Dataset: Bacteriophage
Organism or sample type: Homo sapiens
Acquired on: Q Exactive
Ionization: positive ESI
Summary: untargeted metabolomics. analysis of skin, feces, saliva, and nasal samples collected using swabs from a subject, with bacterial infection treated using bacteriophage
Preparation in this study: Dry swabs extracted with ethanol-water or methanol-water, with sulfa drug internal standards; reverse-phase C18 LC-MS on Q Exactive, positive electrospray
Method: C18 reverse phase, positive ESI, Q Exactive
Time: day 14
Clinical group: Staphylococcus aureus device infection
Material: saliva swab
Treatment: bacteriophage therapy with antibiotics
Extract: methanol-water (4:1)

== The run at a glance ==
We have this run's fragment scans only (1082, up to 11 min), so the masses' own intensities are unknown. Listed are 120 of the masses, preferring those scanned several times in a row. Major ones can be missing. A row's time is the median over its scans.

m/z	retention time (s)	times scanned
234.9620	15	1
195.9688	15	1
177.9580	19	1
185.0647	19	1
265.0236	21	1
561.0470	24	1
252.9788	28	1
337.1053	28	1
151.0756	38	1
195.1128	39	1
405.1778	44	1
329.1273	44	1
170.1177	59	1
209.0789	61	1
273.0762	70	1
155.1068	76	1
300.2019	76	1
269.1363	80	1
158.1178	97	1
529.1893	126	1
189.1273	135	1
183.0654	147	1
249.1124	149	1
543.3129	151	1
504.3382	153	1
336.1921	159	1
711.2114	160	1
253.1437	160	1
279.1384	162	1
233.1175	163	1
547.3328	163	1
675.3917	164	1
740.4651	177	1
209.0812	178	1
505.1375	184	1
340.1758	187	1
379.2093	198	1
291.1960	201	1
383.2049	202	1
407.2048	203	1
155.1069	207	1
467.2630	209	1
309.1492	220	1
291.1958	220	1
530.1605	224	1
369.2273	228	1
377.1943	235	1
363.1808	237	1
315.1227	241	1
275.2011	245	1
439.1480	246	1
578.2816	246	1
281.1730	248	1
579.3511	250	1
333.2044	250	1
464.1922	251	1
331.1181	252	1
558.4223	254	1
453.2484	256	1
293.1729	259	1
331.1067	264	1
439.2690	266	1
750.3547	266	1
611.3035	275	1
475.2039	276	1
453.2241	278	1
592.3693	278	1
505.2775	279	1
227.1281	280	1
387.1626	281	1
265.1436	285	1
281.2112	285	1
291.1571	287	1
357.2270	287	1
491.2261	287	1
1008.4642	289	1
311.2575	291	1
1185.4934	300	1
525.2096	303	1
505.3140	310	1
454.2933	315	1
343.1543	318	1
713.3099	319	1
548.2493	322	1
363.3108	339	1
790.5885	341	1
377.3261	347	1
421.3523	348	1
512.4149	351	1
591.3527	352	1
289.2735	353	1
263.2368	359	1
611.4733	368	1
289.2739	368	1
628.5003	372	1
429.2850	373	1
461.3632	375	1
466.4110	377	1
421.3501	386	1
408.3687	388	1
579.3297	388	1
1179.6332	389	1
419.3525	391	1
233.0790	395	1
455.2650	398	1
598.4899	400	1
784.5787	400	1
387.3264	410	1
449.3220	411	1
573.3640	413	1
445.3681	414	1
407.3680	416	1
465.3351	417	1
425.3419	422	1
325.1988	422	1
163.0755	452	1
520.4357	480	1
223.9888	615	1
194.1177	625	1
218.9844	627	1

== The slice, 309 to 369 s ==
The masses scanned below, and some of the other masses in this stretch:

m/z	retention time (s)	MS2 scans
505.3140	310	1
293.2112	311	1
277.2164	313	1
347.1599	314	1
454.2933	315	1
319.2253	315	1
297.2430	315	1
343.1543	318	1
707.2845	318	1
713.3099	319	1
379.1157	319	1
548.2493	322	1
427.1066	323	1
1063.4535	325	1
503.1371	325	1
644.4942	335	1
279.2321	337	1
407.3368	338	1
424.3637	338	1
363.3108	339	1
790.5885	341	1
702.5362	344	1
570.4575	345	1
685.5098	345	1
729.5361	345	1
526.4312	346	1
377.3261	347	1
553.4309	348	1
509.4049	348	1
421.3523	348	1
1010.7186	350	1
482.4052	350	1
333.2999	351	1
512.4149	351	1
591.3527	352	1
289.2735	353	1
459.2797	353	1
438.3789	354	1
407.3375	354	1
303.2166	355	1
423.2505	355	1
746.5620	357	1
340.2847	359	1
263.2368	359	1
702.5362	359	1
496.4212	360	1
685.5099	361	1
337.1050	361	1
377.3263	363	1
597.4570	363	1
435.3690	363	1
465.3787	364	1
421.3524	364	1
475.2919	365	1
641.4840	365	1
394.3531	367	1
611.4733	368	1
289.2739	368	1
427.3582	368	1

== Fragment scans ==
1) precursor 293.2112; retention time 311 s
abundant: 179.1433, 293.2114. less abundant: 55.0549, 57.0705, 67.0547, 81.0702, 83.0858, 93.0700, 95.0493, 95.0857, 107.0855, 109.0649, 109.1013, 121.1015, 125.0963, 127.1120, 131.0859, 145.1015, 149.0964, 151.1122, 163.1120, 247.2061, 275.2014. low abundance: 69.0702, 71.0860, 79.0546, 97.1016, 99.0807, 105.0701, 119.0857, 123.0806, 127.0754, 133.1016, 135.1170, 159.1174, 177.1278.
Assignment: The ion is C18H29O3+.
Annotated peaks:
  55.0549: C4H7+
  57.0705: C4H9+
  67.0547: C5H7+
  69.0702: C5H9+
  71.0860: C5H11+
  79.0546: C6H7+
  81.0702: C6H9+
  83.0858: C6H11+
  93.0700: C7H9+
  95.0493: C6H7O+
  95.0857: C7H11+
  97.1016: C7H13+
  99.0807: C6H11O+
  105.0701: C8H9+
  107.0855: C8H11+
  109.0649: C7H9O+
  109.1013: C8H13+
  119.0857: C9H11+
  121.1015: C9H13+
  123.0806: C8H11O+
  125.0963: C8H13O+
  127.0754: C7H11O2+
  127.1120: C8H15O+
  131.0859: C10H11+
  133.1016: C10H13+
  135.1170: C10H15+
  145.1015: C11H13+
  149.0964: C10H13O+
  151.1122: C10H15O+
  159.1174: C12H15+
  163.1120: C11H15O+
  177.1278: C12H17O+
  179.1433: C12H19O+
  247.2061: C17H27O+ loss of CH2O2
  275.2014: C18H27O2+ loss of H2O
  293.2114: C18H29O3+ (precursor)

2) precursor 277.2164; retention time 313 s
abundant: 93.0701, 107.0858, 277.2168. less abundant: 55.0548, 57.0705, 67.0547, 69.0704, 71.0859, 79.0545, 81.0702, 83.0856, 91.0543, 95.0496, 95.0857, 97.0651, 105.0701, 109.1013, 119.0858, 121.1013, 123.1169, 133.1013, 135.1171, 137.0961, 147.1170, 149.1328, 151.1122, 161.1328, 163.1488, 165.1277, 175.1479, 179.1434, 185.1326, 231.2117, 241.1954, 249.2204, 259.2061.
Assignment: The ion is C18H29O2+.
Annotated peaks:
  55.0548: C4H7+
  57.0705: C4H9+
  67.0547: C5H7+
  69.0704: C5H9+
  71.0859: C5H11+
  79.0545: C6H7+
  81.0702: C6H9+
  83.0856: C6H11+
  91.0543: C7H7+
  93.0701: C7H9+
  95.0496: C6H7O+
  95.0857: C7H11+
  97.0651: C6H9O+
  105.0701: C8H9+
  107.0858: C8H11+
  109.1013: C8H13+
  119.0858: C9H11+
  121.1013: C9H13+
  123.1169: C9H15+
  133.1013: C10H13+
  135.1171: C10H15+
  137.0961: C9H13O+
  147.1170: C11H15+
  149.1328: C11H17+
  151.1122: C10H15O+
  161.1328: C12H17+
  163.1488: C12H19+
  165.1277: C11H17O+
  175.1479: C13H19+
  179.1434: C12H19O+ loss of C6H10O
  231.2117: C17H27+ loss of CH2O2
  241.1954: C18H25+ loss of 2 H2O
  259.2061: C18H27O+ loss of H2O
  277.2168: C18H29O2+ (precursor)

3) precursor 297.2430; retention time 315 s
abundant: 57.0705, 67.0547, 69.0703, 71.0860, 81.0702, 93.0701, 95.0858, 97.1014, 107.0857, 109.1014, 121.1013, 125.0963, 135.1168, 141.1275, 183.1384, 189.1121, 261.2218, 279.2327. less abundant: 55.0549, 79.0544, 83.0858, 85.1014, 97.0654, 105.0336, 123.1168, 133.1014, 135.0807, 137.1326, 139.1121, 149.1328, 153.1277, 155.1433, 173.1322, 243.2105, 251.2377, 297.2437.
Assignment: The ion is C18H33O3+.
Annotated peaks:
  55.0549: C4H7+
  57.0705: C4H9+
  67.0547: C5H7+
  69.0703: C5H9+
  71.0860: C5H11+
  79.0544: C6H7+
  81.0702: C6H9+
  83.0858: C6H11+
  85.1014: C6H13+
  93.0701: C7H9+
  95.0858: C7H11+
  97.0654: C6H9O+
  97.1014: C7H13+
  105.0336: C7H5O+
  107.0857: C8H11+
  109.1014: C8H13+
  121.1013: C9H13+
  123.1168: C9H15+
  125.0963: C8H13O+
  133.1014: C10H13+
  135.0807: C9H11O+
  135.1168: C10H15+
  137.1326: C10H17+
  139.1121: C9H15O+
  141.1275: C9H17O+
  149.1328: C11H17+
  153.1277: C10H17O+
  155.1433: C10H19O+
  183.1384: C11H19O2+
  243.2105: C18H27+ loss of 3 H2O
  251.2377: C17H31O+ loss of CH2O2
  261.2218: C18H29O+ loss of 2 H2O
  279.2327: C18H31O2+ loss of H2O
  297.2437: C18H33O3+ (precursor)

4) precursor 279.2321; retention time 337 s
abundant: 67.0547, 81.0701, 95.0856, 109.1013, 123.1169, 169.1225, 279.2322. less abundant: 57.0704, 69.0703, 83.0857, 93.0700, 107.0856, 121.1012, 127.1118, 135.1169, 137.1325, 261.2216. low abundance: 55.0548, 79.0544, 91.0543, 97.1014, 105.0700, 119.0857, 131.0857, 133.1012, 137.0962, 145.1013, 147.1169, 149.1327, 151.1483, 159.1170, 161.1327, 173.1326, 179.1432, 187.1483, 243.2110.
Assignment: The ion is C18H31O2+.
Annotated peaks:
  55.0548: C4H7+
  57.0704: C4H9+
  67.0547: C5H7+
  69.0703: C5H9+
  79.0544: C6H7+
  81.0701: C6H9+
  83.0857: C6H11+
  93.0700: C7H9+
  95.0856: C7H11+
  97.1014: C7H13+
  107.0856: C8H11+
  109.1013: C8H13+
  119.0857: C9H11+
  121.1012: C9H13+
  123.1169: C9H15+
  127.1118: C8H15O+
  131.0857: C10H11+
  133.1012: C10H13+
  135.1169: C10H15+
  137.1325: C10H17+
  147.1169: C11H15+
  149.1327: C11H17+
  169.1225: C10H17O2+
  261.2216: C18H29O+ loss of H2O
  279.2322: C18H31O2+ (precursor)

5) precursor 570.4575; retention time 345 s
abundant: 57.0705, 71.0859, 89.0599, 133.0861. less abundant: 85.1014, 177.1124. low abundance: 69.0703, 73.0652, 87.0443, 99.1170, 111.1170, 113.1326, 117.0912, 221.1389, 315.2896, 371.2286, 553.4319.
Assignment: [M+NH4]+ of C29H60O9; a weak lead is CCCCCCCCCCCCCOCCOCCOCCOCCOCCOCCOCCOCCO or something close to it.
Candidates for C29H60O9 [M+NH4]+, with the chance of each:
  CCCCCCCCCCCCCOCCOCCOCCOCCOCCOCCOCCOCCO: 41%
  CC(C)CCCCCCCCCCOCCOCCOCCOCCOCCOCCOCCOCCO: 10%
  none of these: 49%
Annotated peaks:
  57.0705: C4H9+
  69.0703: C5H9+
  71.0859: C5H11+
  73.0652: C4H9O+
  85.1014: C6H13+
  87.0443: C4H7O2+
  89.0599: C4H9O2+
  99.1170: C7H15+
  111.1170: C8H15+
  113.1326: C8H17+
  117.0912: C6H13O2+
  133.0861: C6H13O3+
  177.1124: C8H17O4+
  221.1389: C10H21O5+
  371.2286: C16H35O9+
  553.4319: C29H61O9+ loss of NH3

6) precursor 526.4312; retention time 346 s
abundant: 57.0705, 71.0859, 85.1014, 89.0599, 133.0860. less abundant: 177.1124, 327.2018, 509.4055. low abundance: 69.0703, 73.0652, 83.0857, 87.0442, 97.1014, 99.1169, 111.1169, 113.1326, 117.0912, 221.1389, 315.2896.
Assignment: [M+NH4]+ of C27H56O8; a weak lead is CCCCCCCCCCCCCOCCOCCOCCOCCOCCOCCOCCO or something close to it.
Annotated peaks:
  57.0705: C4H9+
  69.0703: C5H9+
  71.0859: C5H11+
  85.1014: C6H13+
  99.1169: C7H15+
  111.1169: C8H15+
  113.1326: C8H17+
  117.0912: C6H13O2+
  327.2018: C14H31O8+
  509.4055: C27H57O8+ loss of NH3

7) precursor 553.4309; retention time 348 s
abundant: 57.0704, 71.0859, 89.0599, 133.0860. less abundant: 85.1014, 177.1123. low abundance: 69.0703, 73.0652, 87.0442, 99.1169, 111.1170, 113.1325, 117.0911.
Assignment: Appears at about the same time as scan 5, and the two masses fit one molecule, C29H60O9, as [M+NH4]+ there and [M+H]+ here. So this ion is probably C29H61O9+.
Annotated peaks:
  57.0704: C4H9+
  69.0703: C5H9+
  71.0859: C5H11+
  73.0652: C4H9O+
  85.1014: C6H13+
  87.0442: C4H7O2+
  89.0599: C4H9O2+
  99.1169: C7H15+
  117.0911: C6H13O2+
  133.0860: C6H13O3+
  177.1123: C8H17O4+

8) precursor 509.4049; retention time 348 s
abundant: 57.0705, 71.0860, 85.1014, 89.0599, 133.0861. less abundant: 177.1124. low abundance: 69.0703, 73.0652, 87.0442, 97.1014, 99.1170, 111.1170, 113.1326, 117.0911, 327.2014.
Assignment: Comes out with scan 6, and the two masses fit one molecule, C27H56O8, as [M+NH4]+ there and [M+H]+ here. The ion is then C27H57O8+.
Annotated peaks:
  57.0705: C4H9+
  69.0703: C5H9+
  71.0860: C5H11+
  85.1014: C6H13+

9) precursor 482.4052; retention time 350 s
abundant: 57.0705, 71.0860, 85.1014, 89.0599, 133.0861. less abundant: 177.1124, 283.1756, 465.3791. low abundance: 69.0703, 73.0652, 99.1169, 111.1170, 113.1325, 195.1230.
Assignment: Likely formula C25H52O7 ([M+NH4]+, ion C25H56NO7+).
Annotated peaks:
  57.0705: C4H9+
  69.0703: C5H9+
  71.0860: C5H11+
  85.1014: C6H13+
  99.1169: C7H15+
  283.1756: C12H27O7+
  465.3791: C25H53O7+ loss of NH3

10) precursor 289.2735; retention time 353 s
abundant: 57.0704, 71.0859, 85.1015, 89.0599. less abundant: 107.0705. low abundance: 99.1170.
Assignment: Likely formula C17H36O3 ([M+H]+, ion C17H37O3+). Likely class: Organooxygen compounds.
Candidates for C17H36O3 [M+H]+, with the chance of each:
  2-(2-tridecoxyethoxy)ethanol, CCCCCCCCCCCCCOCCOCCO: 27%
  none of these: 73%
Annotated peaks:
  57.0704: C4H9+
  71.0859: C5H11+
  85.1015: C6H13+
  107.0705: C4H11O3+

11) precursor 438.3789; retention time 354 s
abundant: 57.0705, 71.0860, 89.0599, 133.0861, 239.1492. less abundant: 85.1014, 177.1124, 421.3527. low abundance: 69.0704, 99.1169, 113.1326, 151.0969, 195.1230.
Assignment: Likely formula C23H48O6 ([M+NH4]+, ion C23H52NO6+). Likely class: Organooxygen compounds.
Annotated peaks:
  57.0705: C4H9+
  71.0860: C5H11+
  85.1014: C6H13+
  99.1169: C7H15+
  113.1326: C8H17+
  151.0969: C6H15O4+
  239.1492: C10H23O6+
  421.3527: C23H49O6+ loss of NH3

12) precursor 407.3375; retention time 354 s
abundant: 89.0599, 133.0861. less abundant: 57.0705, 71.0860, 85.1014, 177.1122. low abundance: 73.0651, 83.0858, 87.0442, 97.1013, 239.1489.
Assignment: Level 2: Laureth-5 | C22H46O6 | [M+H]+ | CCCCCCCCCCCCOCCOCCOCCOCCOCCO Branching and double-bond position are not determined by this spectrum.
Annotated peaks:
  57.0705: C4H9+
  71.0860: C5H11+
  73.0651: C4H9O+
  83.0858: C6H11+
  85.1014: C6H13+
  87.0442: C4H7O2+
  97.1013: C7H13+
  239.1489: C10H23O6+

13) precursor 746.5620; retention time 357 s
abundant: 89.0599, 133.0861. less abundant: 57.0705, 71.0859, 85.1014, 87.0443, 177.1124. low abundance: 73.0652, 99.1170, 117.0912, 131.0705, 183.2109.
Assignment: Likely formula C37H76O13 ([M+NH4]+, ion C37H80NO13+). Likely class: Organooxygen compounds.
Annotated peaks:
  57.0705: C4H9+
  71.0859: C5H11+
  73.0652: C4H9O+
  85.1014: C6H13+
  87.0443: C4H7O2+
  89.0599: C4H9O2+
  117.0912: C6H13O2+
  133.0861: C6H13O3+
  177.1124: C8H17O4+

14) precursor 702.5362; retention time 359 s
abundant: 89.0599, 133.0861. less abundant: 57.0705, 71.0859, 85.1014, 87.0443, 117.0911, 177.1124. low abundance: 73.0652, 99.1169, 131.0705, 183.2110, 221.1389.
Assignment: Likely formula C35H72O12 ([M+NH4]+, ion C35H76NO12+).
Annotated peaks:
  57.0705: C4H9+
  71.0859: C5H11+
  73.0652: C4H9O+
  85.1014: C6H13+
  87.0443: C4H7O2+
  89.0599: C4H9O2+
  117.0911: C6H13O2+
  133.0861: C6H13O3+
  177.1124: C8H17O4+
  183.2110: C13H27+

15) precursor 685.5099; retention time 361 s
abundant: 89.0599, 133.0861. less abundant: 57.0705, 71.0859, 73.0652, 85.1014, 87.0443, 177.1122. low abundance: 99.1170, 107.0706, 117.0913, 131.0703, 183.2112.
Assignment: Appears at about the same time as scan 14, and together they fit one molecule, C35H72O12, as [M+NH4]+ there and [M+H]+ here. So this ion is probably C35H73O12+.
Annotated peaks:
  57.0705: C4H9+
  71.0859: C5H11+
  73.0652: C4H9O+
  85.1014: C6H13+
  87.0443: C4H7O2+
  89.0599: C4H9O2+
  117.0913: C6H13O2+
  133.0861: C6H13O3+
  177.1122: C8H17O4+

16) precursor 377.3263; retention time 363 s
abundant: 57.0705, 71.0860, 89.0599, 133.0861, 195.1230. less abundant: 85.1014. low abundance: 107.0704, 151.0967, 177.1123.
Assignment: [M+H]+ of C21H44O5; a weak lead is 2-[2-[2-(2-tridecoxyethoxy)ethoxy]ethoxy]ethanol, CCCCCCCCCCCCCOCCOCCOCCOCCO or something close to it. Likely class: Organooxygen compounds.
Annotated peaks:
  57.0705: C4H9+
  71.0860: C5H11+
  85.1014: C6H13+
  107.0704: C4H11O3+
  151.0967: C6H15O4+
  195.1230: C8H19O5+

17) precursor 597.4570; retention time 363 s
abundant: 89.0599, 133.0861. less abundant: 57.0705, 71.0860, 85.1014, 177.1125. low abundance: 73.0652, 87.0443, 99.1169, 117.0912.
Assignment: The ion is C31H65O10+. Likely class: Organooxygen compounds.
Annotated peaks:
  57.0705: C4H9+
  71.0860: C5H11+
  73.0652: C4H9O+
  85.1014: C6H13+
  87.0443: C4H7O2+
  89.0599: C4H9O2+
  117.0912: C6H13O2+
  133.0861: C6H13O3+
  177.1125: C8H17O4+

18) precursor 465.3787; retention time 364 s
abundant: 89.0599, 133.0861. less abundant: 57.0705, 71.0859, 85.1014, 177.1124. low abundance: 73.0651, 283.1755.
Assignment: Likely formula C25H52O7 ([M+H]+, ion C25H53O7+).
Annotated peaks:
  57.0705: C4H9+
  71.0859: C5H11+
  85.1014: C6H13+
  283.1755: C12H27O7+

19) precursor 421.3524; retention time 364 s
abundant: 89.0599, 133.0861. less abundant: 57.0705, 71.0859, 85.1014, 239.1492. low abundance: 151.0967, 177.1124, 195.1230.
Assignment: Likely formula C23H48O6 ([M+H]+, ion C23H49O6+). Likely class: Organooxygen compounds.
Candidates for C23H48O6 [M+H]+, with the chance of each:
  2-[2-[2-[2-(2-tridecoxyethoxy)ethoxy]ethoxy]ethoxy]ethanol, CCCCCCCCCCCCCOCCOCCOCCOCCOCCO: 48%
  none of these: 52%
Annotated peaks:
  57.0705: C4H9+
  71.0859: C5H11+
  85.1014: C6H13+
  239.1492: C10H23O6+

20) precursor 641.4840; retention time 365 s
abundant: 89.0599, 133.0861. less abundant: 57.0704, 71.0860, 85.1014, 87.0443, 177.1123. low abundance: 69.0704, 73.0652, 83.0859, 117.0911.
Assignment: The ion is C33H69O11+.
Annotated peaks:
  57.0704: C4H9+
  71.0860: C5H11+
  73.0652: C4H9O+
  85.1014: C6H13+
  87.0443: C4H7O2+
  89.0599: C4H9O2+
  117.0911: C6H13O2+
  133.0861: C6H13O3+
  177.1123: C8H17O4+

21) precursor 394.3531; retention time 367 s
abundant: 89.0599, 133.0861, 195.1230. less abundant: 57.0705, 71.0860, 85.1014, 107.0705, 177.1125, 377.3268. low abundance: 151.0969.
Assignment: Elutes with scan 16, and the two masses fit one molecule, C21H44O5, as [M+H]+ there and [M+NH4]+ here. The ion is then C21H48NO5+.
Annotated peaks:
  57.0705: C4H9+
  71.0860: C5H11+
  85.1014: C6H13+
  107.0705: C4H11O3+
  151.0969: C6H15O4+
  195.1230: C8H19O5+
  377.3268: C21H45O5+ loss of NH3

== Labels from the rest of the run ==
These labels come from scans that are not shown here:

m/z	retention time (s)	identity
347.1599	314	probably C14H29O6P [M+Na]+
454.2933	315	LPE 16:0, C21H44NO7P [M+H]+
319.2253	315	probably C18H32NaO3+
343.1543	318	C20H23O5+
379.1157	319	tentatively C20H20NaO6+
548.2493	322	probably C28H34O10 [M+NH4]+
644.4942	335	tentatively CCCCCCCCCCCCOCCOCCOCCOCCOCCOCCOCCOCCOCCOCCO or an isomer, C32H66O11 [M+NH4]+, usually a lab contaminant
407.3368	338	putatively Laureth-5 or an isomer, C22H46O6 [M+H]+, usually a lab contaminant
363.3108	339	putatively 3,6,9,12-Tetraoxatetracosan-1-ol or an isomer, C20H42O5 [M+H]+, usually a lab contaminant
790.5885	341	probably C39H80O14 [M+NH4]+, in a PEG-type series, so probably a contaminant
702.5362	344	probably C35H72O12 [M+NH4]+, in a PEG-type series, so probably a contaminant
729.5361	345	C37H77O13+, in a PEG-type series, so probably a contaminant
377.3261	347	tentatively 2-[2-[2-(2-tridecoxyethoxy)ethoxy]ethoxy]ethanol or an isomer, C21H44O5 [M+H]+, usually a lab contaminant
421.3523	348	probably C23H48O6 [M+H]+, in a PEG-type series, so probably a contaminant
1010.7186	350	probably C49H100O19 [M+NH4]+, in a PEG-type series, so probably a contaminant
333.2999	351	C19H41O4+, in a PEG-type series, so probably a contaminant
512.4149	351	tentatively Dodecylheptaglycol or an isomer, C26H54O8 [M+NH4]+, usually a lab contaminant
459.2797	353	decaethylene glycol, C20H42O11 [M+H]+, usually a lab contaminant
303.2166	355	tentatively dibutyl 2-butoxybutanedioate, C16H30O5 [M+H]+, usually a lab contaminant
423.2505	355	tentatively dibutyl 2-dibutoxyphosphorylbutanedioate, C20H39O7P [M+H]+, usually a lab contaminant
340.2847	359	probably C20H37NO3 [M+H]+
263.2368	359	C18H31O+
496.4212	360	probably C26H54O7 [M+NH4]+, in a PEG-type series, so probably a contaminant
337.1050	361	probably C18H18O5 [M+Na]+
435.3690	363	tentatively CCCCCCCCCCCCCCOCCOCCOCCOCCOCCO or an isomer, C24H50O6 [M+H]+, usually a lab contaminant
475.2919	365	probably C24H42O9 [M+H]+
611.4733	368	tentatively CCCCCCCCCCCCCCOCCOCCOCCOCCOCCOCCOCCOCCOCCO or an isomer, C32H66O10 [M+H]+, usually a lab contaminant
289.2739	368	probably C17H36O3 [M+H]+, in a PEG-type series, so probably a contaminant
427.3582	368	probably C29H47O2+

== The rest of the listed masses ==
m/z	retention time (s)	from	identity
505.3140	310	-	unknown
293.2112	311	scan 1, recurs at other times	C18H29O3+ (perhaps background, or a peak's tail)
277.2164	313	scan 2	C18H29O2+
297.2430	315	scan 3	C18H33O3+
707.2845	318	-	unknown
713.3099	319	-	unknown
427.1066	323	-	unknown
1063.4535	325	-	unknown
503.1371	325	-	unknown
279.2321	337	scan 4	C18H31O2+
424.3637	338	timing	probably [M+NH4]+ of the molecule that gives 407.3368 (putatively Laureth-5 or an isomer), usually a lab contaminant
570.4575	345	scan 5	tentatively CCCCCCCCCCCCCOCCOCCOCCOCCOCCOCCOCCOCCO or an isomer, C29H60O9 [M+NH4]+, usually a lab contaminant
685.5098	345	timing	probably [M+H]+ of the molecule that gives 702.5362 (C35H72O12), in a PEG-type series, so probably a contaminant
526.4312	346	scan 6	tentatively CCCCCCCCCCCCCOCCOCCOCCOCCOCCOCCOCCO or an isomer, C27H56O8 [M+NH4]+, usually a lab contaminant
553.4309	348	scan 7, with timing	probably [M+H]+ of the molecule that gives 570.4575 (tentatively CCCCCCCCCCCCCOCCOCCOCCOCCOCCOCCOCCOCCO or an isomer), usually a lab contaminant
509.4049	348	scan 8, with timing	probably [M+H]+ of the molecule that gives 526.4312 (tentatively CCCCCCCCCCCCCOCCOCCOCCOCCOCCOCCOCCO or an isomer), usually a lab contaminant
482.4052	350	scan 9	probably C25H52O7 [M+NH4]+, in a PEG-type series, so probably a contaminant
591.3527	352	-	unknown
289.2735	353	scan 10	probably C17H36O3 [M+H]+, in a PEG-type series, so probably a contaminant
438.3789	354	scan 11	probably C23H48O6 [M+NH4]+, in a PEG-type series, so probably a contaminant
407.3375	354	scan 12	putatively Laureth-5 or an isomer, C22H46O6 [M+H]+, usually a lab contaminant
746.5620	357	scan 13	probably C37H76O13 [M+NH4]+, in a PEG-type series, so probably a contaminant
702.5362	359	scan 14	probably C35H72O12 [M+NH4]+, in a PEG-type series, so probably a contaminant
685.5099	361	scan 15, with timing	probably [M+H]+ of the molecule that gives 702.5362 (C35H72O12), in a PEG-type series, so probably a contaminant
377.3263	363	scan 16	tentatively 2-[2-[2-(2-tridecoxyethoxy)ethoxy]ethoxy]ethanol or an isomer, C21H44O5 [M+H]+, usually a lab contaminant
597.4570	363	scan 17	C31H65O10+, in a PEG-type series, so probably a contaminant
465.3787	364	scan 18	probably C25H52O7 [M+H]+, in a PEG-type series, so probably a contaminant
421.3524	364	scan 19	probably C23H48O6 [M+H]+, in a PEG-type series, so probably a contaminant
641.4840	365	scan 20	C33H69O11+, in a PEG-type series, so probably a contaminant
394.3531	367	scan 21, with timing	probably [M+NH4]+ of the molecule that gives 377.3263 (C21H44O5), usually a lab contaminant

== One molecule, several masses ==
- At 338 s, 2 masses probably come from one molecule, putatively Laureth-5 or an isomer (C22H46O6), usually a lab contaminant: 407.3368 [M+H]+ and 424.3637 [M+NH4]+.
- At 344 s, 2 masses probably come from one molecule, C35H72O12, in a PEG-type series, so probably a contaminant: 702.5362 [M+NH4]+ and 685.5098 [M+H]+.
- At 345 s, 2 masses probably come from one molecule, tentatively CCCCCCCCCCCCCOCCOCCOCCOCCOCCOCCOCCOCCO or an isomer (C29H60O9), usually a lab contaminant: 570.4575 [M+NH4]+ and 553.4309 [M+H]+.
- At 346 s, 2 masses probably come from one molecule, tentatively CCCCCCCCCCCCCOCCOCCOCCOCCOCCOCCOCCO or an isomer (C27H56O8), usually a lab contaminant: 526.4312 [M+NH4]+ and 509.4049 [M+H]+.
- At 359 s, 2 masses probably come from one molecule, C35H72O12, in a PEG-type series, so probably a contaminant: 702.5362 [M+NH4]+ and 685.5099 [M+H]+.
- At 363 s, 2 masses probably come from one molecule, tentatively 2-[2-[2-(2-tridecoxyethoxy)ethoxy]ethoxy]ethanol or an isomer (C21H44O5), usually a lab contaminant: 377.3263 [M+H]+ and 394.3531 [M+NH4]+.